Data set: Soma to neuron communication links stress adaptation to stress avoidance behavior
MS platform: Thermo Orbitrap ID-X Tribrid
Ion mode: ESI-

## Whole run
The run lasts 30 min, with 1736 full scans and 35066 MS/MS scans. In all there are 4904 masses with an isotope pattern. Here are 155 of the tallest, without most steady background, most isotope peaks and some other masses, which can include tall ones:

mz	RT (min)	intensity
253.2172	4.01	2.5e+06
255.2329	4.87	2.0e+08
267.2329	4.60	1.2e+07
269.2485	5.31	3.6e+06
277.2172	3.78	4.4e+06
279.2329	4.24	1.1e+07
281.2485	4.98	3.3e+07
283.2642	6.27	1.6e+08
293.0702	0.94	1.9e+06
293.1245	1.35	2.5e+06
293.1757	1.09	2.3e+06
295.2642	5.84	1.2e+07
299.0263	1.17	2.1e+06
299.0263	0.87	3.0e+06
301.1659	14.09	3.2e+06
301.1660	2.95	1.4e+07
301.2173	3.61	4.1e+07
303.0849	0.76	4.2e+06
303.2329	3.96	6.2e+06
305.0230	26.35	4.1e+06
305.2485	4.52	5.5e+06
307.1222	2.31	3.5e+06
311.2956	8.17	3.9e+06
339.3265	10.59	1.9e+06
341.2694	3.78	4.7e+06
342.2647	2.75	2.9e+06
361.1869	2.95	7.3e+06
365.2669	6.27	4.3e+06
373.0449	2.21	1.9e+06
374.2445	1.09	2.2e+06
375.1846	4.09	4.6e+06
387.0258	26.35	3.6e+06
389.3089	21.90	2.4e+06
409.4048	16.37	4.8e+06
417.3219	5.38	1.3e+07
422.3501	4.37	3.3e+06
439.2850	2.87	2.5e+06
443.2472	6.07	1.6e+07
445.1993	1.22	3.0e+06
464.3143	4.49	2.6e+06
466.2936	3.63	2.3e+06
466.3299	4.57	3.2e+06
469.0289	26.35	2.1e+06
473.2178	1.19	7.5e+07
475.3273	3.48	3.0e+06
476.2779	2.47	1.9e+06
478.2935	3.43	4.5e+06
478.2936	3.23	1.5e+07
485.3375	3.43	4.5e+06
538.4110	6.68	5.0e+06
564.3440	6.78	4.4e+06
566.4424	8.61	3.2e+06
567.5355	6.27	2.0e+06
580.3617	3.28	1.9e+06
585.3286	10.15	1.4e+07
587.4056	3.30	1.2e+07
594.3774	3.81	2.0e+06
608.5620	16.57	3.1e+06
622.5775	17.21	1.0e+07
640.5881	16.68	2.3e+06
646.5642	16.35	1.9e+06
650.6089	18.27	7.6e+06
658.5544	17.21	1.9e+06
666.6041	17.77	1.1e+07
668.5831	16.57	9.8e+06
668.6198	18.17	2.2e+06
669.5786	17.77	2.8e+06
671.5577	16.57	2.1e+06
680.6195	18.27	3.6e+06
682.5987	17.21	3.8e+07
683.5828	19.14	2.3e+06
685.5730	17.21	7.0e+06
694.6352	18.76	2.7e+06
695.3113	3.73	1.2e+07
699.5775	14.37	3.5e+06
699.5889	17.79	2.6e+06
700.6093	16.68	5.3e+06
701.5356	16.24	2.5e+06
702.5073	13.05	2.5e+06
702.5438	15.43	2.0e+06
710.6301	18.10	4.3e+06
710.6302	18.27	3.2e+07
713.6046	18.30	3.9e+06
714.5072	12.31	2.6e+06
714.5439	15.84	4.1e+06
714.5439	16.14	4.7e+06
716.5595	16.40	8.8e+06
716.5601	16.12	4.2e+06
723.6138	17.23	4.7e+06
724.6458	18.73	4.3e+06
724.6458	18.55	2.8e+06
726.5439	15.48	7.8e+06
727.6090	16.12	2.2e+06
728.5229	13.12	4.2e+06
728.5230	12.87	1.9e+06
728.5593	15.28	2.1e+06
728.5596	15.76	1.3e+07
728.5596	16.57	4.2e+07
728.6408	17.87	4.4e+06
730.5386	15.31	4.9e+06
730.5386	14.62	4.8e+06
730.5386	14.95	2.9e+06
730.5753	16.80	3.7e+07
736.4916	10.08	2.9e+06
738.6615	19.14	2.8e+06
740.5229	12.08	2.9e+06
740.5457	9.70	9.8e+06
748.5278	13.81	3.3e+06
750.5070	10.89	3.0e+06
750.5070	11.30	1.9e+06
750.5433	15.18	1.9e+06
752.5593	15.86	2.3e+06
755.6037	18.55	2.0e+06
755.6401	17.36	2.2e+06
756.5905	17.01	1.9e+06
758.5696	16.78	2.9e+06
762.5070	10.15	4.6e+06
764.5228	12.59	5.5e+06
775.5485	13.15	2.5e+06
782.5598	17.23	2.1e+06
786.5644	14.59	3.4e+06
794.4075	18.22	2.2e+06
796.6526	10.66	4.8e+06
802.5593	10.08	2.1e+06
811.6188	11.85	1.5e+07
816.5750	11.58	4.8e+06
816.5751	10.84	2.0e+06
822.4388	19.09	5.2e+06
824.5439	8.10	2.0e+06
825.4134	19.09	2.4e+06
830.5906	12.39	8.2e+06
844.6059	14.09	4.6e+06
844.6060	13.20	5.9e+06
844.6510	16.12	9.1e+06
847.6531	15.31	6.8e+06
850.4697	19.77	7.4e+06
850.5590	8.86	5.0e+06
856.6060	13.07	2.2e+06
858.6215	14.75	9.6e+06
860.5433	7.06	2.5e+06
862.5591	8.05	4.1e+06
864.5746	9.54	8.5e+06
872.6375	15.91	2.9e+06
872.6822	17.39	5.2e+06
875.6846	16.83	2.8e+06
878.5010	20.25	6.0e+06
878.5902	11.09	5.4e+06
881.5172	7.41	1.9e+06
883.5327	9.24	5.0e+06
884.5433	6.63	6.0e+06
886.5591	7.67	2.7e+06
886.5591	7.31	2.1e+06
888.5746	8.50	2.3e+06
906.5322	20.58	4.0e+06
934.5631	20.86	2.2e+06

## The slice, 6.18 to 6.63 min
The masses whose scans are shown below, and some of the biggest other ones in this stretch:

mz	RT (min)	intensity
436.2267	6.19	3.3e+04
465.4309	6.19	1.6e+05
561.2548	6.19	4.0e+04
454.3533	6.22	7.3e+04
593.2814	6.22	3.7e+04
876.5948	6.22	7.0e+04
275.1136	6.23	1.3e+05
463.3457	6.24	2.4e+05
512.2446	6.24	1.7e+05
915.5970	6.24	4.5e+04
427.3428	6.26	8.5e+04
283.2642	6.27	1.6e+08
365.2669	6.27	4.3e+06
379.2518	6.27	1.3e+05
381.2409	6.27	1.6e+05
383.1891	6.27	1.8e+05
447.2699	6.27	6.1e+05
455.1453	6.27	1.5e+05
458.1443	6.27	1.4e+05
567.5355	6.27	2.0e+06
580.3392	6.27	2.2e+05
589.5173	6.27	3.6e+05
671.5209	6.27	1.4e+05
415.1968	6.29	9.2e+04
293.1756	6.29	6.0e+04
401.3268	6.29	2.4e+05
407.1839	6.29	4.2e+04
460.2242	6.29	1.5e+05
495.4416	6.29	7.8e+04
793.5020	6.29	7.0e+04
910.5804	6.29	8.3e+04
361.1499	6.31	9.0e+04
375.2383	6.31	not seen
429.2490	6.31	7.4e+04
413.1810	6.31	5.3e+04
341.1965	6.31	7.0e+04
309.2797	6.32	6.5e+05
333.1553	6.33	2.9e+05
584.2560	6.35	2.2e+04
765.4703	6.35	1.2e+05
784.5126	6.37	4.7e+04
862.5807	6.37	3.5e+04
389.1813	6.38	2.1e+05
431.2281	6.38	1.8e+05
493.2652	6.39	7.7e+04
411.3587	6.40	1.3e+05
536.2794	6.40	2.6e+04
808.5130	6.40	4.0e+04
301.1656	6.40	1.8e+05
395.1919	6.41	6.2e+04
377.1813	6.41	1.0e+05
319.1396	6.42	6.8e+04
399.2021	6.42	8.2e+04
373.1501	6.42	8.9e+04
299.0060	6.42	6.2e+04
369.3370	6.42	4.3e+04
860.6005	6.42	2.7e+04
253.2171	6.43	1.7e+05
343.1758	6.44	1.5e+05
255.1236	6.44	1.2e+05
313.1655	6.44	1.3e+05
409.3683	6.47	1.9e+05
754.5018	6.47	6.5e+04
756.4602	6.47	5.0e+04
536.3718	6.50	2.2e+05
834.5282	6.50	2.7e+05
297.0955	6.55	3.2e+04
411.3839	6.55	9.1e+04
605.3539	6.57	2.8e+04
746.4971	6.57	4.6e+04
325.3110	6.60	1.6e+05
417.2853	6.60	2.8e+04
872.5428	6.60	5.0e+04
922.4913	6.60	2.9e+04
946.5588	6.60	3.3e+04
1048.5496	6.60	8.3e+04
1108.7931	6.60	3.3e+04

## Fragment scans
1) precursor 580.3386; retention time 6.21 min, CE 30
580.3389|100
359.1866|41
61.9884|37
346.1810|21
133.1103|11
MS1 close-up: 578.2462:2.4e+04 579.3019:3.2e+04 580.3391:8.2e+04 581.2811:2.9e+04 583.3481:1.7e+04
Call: Tentative composition C33H46N3O6-. A better scan would help confirm this. (p = 0.79).
Peak assignments: 580.3389: C33H46N3O6- (precursor); 359.1866: C21H27O5-; 346.1810: C23H24NO2-

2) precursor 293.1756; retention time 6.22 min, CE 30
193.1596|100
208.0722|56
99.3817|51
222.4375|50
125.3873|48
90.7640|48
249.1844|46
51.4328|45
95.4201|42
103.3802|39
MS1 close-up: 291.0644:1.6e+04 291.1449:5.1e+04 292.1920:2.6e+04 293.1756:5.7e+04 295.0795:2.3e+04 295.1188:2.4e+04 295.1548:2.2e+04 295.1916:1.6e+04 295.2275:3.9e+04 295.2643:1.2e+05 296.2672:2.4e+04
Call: Likely formula C17H26O4 ([M-H]-, ion C17H25O4-). Some main peaks are unassigned, so the spectrum may be mixed.

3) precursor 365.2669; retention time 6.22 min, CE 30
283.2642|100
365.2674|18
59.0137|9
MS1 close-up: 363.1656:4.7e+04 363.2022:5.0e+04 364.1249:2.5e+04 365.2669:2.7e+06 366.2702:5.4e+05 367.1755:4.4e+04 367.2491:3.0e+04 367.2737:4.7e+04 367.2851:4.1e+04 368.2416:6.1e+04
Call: Tentative composition C20H38NaO4-. Another ion of the same compound would help confirm this. (p = 0.72).
Peak assignments: 365.2674: C20H38NaO4- (precursor); 283.2642: C18H35O2-; 59.0137: C2H3O2-

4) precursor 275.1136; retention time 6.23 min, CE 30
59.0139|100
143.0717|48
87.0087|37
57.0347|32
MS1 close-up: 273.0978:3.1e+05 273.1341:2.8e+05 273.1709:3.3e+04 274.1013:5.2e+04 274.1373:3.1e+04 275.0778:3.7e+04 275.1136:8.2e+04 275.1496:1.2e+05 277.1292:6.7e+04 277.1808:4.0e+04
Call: Tentative composition C12H19O7-. (p = 0.57) The spectrum may be mixed.
Peak assignments: 143.0717: C7H11O3-; 87.0087: C3H3O3-; 59.0139: C2H3O2-; 57.0347: C3H5O-

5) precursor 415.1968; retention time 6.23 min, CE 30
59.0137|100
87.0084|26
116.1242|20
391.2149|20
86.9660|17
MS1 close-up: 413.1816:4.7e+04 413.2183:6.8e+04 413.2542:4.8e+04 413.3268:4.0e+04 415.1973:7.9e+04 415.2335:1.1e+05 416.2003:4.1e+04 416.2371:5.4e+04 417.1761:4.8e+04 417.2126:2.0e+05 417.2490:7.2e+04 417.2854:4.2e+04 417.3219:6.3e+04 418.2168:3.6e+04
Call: Formula: undetermined. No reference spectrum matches. The spectrum may be mixed.

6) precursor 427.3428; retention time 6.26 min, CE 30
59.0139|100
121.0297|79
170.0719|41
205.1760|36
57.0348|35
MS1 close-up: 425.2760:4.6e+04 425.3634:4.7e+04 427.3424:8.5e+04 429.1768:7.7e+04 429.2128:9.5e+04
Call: The ion is C25H47O5-. Another ion of the same compound would help confirm this. (p = 0.95).
Peak assignments: 121.0297: C7H5O2-; 59.0139: C2H3O2-; 57.0348: C3H5O-

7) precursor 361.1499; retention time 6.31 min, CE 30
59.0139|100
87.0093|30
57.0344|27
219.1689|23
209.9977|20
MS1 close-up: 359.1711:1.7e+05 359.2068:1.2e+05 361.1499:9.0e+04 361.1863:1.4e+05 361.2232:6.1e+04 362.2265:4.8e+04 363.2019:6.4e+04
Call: The ion is C16H25O9-. (p = 0.95).
Peak assignments: 87.0093: C3H3O3-; 59.0139: C2H3O2-; 57.0344: C3H5O-

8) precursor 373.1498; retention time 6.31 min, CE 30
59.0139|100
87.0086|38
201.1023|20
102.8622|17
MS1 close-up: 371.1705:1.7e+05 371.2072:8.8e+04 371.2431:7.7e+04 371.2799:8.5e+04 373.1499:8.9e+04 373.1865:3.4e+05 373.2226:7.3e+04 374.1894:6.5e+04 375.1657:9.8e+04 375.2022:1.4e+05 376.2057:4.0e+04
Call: The ion is C17H25O9-. (p = 0.92).
Peak assignments: 87.0086: C3H3O3-; 59.0139: C2H3O2-

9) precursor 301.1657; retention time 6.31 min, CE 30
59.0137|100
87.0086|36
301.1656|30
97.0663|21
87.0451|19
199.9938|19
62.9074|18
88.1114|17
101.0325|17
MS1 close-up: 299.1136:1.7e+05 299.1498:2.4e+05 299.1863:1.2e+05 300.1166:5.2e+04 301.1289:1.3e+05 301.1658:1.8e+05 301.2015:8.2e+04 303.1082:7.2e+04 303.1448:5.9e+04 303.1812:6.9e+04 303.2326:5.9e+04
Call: The ion is C15H25O6-. (p = 0.99).
Peak assignments: 301.1656: C15H25O6- (precursor); 97.0663: C6H9O-; 87.0451: C4H7O2-; 87.0086: C3H3O3-; 59.0137: C2H3O2-

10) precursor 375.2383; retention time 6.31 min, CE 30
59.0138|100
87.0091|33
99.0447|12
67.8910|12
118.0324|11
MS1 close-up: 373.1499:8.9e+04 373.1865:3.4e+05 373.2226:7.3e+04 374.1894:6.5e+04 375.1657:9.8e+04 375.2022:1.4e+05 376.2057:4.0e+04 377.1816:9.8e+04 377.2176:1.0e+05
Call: Likely formula C19H36O7 ([M-H]-, ion C19H35O7-). (p = 0.70).
Peak assignments: 99.0447: C5H7O2-; 87.0091: C3H3O3-; 59.0138: C2H3O2-

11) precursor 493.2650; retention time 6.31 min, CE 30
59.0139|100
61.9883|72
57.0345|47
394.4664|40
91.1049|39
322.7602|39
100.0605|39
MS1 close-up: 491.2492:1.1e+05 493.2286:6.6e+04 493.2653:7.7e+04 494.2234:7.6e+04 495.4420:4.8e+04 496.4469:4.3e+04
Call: Tentative composition C23H41O11-. Another ion of the same compound would help confirm this. Some main peaks are unassigned, so the spectrum may be mixed.

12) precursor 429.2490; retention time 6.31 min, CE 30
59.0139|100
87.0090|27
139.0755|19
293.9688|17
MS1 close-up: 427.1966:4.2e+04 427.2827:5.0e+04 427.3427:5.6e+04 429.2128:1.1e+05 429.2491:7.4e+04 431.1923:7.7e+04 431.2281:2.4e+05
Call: Tentative composition C22H37O8-. (p = 0.62) The spectrum may be mixed.
Peak assignments: 87.0090: C3H3O3-; 59.0139: C2H3O2-

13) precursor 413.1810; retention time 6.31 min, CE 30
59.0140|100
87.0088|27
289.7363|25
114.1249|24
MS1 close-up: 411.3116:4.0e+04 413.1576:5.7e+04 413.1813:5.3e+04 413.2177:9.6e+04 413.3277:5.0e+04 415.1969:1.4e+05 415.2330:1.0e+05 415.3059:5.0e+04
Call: The ion is C20H29O9-. (p = 0.92).
Peak assignments: 87.0088: C3H3O3-; 59.0140: C2H3O2-

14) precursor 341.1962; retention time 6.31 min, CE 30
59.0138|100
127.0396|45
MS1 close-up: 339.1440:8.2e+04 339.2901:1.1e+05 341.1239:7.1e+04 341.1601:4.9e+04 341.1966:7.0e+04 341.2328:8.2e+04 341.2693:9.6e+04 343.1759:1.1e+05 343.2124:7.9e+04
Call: Tentative composition C18H29O6-. (p = 0.89) The spectrum may be mixed.
Peak assignments: 127.0396: C6H7O3-; 59.0138: C2H3O2-

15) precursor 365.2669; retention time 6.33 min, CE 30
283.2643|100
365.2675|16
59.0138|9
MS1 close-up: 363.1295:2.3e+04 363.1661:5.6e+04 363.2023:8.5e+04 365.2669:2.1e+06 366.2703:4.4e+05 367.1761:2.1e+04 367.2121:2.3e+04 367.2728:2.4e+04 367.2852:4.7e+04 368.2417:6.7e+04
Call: The ion is C20H38NaO4-. Another ion of the same compound would help confirm this. (p = 0.92).
Peak assignments: 365.2675: C20H38NaO4- (precursor); 283.2643: C18H35O2-; 59.0138: C2H3O2-

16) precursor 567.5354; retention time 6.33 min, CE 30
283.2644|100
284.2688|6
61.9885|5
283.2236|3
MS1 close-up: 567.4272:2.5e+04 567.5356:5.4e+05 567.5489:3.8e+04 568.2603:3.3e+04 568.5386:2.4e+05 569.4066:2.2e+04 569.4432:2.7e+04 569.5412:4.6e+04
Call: The ion is C36H71O4-. (p = 1.00).
Peak assignments: 283.2644: C18H35O2-

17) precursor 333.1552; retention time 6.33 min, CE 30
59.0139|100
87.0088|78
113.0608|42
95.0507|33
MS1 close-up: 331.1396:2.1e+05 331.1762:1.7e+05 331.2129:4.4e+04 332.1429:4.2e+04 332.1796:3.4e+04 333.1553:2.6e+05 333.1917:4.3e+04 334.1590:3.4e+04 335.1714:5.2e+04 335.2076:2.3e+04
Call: The ion is C15H25O8-. (p = 0.94).
Peak assignments: 113.0608: C6H9O2-; 95.0507: C6H7O-; 87.0088: C3H3O3-; 59.0139: C2H3O2-

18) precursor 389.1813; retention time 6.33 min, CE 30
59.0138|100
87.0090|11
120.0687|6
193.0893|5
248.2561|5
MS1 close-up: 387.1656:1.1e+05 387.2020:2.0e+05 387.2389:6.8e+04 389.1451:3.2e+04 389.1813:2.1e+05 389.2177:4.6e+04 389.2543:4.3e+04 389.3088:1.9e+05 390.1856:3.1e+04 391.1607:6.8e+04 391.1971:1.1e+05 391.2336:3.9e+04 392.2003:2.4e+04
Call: The ion is C18H29O9-. (p = 0.96).
Peak assignments: 87.0090: C3H3O3-; 59.0138: C2H3O2-

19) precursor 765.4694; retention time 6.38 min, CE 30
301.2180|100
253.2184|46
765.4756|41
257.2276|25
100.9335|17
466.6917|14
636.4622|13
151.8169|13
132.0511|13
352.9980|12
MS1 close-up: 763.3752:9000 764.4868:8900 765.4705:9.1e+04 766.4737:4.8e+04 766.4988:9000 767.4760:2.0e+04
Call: Tentative composition C42H70O10P-.

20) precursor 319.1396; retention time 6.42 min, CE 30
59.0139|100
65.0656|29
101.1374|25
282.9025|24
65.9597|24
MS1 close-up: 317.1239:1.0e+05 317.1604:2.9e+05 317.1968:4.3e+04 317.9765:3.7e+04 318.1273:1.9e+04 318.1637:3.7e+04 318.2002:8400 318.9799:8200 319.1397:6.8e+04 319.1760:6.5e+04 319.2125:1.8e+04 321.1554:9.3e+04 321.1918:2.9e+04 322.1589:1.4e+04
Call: The ion is C14H23O8-. Some main peaks are unassigned, so the spectrum may be mixed. The spectrum may be mixed.

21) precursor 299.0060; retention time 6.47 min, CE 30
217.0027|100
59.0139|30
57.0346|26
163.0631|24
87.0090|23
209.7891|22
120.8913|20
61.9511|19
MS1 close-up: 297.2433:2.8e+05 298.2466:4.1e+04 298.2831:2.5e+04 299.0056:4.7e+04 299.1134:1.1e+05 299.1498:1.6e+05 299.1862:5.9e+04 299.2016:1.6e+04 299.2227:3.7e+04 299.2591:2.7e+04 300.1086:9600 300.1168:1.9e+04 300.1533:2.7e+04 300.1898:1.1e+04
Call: Formula: undetermined. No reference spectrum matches. The spectrum may be mixed.

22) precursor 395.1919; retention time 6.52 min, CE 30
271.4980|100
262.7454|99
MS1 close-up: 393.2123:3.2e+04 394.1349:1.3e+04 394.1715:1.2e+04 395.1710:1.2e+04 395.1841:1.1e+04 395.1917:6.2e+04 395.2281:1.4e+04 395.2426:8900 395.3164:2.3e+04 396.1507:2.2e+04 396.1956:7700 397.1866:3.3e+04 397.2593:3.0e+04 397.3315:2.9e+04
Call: Tentative composition C17H31O10-. Another ion of the same compound would help confirm this. Some main peaks are unassigned, so the spectrum may be mixed. The spectrum may be mixed.

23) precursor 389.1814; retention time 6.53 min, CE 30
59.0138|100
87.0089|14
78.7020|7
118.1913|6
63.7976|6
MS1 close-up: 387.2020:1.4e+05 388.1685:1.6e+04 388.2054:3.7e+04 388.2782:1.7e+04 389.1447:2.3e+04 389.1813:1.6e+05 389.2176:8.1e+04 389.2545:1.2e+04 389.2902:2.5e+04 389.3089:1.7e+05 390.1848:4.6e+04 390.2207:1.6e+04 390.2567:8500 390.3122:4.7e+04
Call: Tentative composition C18H29O9-. (p = 0.67) The spectrum may be mixed.
Peak assignments: 87.0089: C3H3O3-; 59.0138: C2H3O2-

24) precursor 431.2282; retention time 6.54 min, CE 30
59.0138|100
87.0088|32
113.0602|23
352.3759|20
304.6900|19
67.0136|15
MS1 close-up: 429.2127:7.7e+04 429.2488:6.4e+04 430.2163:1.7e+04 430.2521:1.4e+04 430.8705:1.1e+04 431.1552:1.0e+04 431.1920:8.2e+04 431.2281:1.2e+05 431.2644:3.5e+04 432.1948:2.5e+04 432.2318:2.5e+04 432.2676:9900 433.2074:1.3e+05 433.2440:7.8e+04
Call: The ion is C21H35O9-. (p = 0.97).
Peak assignments: 113.0602: C6H9O2-; 87.0088: C3H3O3-; 59.0138: C2H3O2-

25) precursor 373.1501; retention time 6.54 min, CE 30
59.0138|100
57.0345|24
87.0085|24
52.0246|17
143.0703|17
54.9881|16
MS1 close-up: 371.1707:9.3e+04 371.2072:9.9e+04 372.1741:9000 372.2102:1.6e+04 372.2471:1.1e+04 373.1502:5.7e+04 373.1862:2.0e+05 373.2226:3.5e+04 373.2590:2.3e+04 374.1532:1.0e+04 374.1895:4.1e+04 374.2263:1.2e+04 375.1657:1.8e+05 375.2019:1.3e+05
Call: The ion is C17H25O9-. (p = 0.96).
Peak assignments: 87.0085: C3H3O3-; 59.0138: C2H3O2-; 57.0345: C3H5O-

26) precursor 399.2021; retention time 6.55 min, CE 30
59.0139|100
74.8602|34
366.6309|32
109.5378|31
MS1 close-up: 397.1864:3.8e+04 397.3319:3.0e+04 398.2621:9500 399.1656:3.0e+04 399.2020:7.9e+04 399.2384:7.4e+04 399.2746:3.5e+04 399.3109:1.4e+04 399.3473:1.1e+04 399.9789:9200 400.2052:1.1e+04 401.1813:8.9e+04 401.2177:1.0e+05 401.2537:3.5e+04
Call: The ion is C20H31O8-. A better scan would help confirm this. (p = 0.95) The spectrum may be mixed.
Peak assignments: 59.0139: C2H3O2-

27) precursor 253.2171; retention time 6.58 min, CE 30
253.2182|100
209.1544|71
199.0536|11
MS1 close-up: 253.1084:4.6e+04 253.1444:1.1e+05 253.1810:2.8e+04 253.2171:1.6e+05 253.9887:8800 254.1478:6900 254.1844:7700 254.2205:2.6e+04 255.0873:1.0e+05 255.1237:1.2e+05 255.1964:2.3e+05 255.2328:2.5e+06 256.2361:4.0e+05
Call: Likely formula C16H30O2 ([M-H]-, ion C16H29O2-). A better scan would help confirm this. (p = 0.70) The spectrum may be mixed.
Peak assignments: 253.2182: C16H29O2- (precursor); 209.1544: C13H21O2-

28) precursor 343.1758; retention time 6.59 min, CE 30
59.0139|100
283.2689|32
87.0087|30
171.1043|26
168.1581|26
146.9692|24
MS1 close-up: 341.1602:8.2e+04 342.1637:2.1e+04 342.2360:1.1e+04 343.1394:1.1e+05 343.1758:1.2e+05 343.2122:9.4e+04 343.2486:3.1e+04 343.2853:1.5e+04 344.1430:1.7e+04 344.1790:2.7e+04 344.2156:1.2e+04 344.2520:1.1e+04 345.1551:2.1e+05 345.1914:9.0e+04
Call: Tentative composition C17H27O7-. (p = 0.57) The spectrum may be mixed.
Peak assignments: 87.0087: C3H3O3-; 59.0139: C2H3O2-

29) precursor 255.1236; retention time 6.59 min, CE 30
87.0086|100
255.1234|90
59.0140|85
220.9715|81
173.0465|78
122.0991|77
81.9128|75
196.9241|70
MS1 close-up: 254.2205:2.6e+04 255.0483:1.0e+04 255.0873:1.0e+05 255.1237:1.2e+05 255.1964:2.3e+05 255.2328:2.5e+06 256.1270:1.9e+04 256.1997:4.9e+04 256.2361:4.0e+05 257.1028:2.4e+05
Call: Tentative composition C13H19O5-. The spectrum may be mixed.

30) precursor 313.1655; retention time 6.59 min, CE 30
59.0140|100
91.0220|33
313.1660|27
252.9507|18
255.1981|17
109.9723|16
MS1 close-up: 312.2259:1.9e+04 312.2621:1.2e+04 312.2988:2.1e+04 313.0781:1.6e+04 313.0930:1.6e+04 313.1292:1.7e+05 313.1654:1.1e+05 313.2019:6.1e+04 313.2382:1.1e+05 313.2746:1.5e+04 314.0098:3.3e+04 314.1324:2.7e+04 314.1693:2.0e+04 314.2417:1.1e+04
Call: Tentative composition C16H25O6-. (p = 0.85) The spectrum may be mixed.
Peak assignments: 313.1660: C16H25O6- (precursor); 59.0140: C2H3O2-

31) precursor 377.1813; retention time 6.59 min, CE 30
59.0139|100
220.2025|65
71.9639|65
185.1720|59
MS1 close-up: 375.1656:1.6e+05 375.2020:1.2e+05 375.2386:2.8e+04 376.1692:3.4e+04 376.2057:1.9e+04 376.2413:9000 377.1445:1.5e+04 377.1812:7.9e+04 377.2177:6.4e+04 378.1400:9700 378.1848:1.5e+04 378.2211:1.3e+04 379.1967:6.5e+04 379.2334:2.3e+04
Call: Tentative composition C17H29O9-. The spectrum may be mixed.

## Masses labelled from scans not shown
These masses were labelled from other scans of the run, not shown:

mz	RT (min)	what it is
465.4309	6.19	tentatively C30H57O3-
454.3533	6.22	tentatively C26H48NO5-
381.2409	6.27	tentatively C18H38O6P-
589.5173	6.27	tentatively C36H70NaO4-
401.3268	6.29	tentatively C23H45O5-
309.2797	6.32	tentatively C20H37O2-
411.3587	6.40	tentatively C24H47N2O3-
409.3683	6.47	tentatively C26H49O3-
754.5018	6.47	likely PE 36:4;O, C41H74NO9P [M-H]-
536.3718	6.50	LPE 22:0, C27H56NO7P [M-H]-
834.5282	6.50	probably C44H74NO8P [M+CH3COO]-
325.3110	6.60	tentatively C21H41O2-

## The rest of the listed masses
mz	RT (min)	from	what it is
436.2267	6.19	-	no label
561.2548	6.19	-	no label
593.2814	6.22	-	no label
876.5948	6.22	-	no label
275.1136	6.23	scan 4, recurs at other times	tentatively C12H19O7- (the spectrum may be mixed) (perhaps background, or a peak's tail)
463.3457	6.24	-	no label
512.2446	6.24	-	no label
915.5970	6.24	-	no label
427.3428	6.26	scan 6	probably C25H47O5-
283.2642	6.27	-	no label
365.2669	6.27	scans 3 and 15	tentatively C20H38NaO4-
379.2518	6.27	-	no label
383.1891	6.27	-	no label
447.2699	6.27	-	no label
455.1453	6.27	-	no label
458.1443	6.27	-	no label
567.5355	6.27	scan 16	C36H71O4-
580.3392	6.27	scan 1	tentatively C33H46N3O6-
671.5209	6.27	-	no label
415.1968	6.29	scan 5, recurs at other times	no label (perhaps background, or a peak's tail)
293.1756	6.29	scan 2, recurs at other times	probably C17H26O4 [M-H]- (the spectrum may be mixed) (perhaps background, or a peak's tail)
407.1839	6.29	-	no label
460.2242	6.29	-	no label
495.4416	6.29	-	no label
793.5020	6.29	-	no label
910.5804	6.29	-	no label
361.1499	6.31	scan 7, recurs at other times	C16H25O9- (perhaps background, or a peak's tail)
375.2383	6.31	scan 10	probably C19H36O7 [M-H]- (not in the survey scan, so doubtful)
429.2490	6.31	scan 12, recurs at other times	tentatively C22H37O8- (the spectrum may be mixed) (perhaps background, or a peak's tail)
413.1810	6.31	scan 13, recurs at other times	C20H29O9- (perhaps background, or a peak's tail)
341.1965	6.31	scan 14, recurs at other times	tentatively C18H29O6- (the spectrum may be mixed) (perhaps background, or a peak's tail)
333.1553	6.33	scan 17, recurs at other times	C15H25O8- (perhaps background, or a peak's tail)
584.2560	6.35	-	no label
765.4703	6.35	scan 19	tentatively C42H70O10P-
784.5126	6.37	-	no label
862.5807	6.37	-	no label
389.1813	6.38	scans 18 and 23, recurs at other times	C18H29O9- (perhaps background, or a peak's tail)
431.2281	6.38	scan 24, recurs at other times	C21H35O9- (perhaps background, or a peak's tail)
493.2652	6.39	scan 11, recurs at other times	tentatively C23H41O11- (the spectrum may be mixed) (perhaps background, or a peak's tail)
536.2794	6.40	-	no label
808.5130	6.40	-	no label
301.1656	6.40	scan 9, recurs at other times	C15H25O6- (perhaps background, or a peak's tail)
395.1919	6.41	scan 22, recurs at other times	tentatively C17H31O10- (the spectrum may be mixed) (perhaps background, or a peak's tail)
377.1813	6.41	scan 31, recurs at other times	tentatively C17H29O9- (the spectrum may be mixed) (perhaps background, or a peak's tail)
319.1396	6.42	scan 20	probably C14H23O8- (the spectrum may be mixed)
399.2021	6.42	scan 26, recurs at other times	probably C20H31O8- (the spectrum may be mixed) (perhaps background, or a peak's tail)
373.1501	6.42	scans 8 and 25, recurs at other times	C17H25O9- (perhaps background, or a peak's tail)
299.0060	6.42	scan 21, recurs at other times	no label (perhaps background, or a peak's tail)
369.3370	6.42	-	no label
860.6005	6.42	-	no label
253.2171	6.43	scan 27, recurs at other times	probably C16H30O2 [M-H]- (the spectrum may be mixed) (perhaps background, or a peak's tail)
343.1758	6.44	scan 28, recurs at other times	tentatively C17H27O7- (the spectrum may be mixed) (perhaps background, or a peak's tail)
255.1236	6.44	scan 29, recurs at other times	tentatively C13H19O5- (the spectrum may be mixed) (perhaps background, or a peak's tail)
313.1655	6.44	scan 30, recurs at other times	tentatively C16H25O6- (the spectrum may be mixed) (perhaps background, or a peak's tail)
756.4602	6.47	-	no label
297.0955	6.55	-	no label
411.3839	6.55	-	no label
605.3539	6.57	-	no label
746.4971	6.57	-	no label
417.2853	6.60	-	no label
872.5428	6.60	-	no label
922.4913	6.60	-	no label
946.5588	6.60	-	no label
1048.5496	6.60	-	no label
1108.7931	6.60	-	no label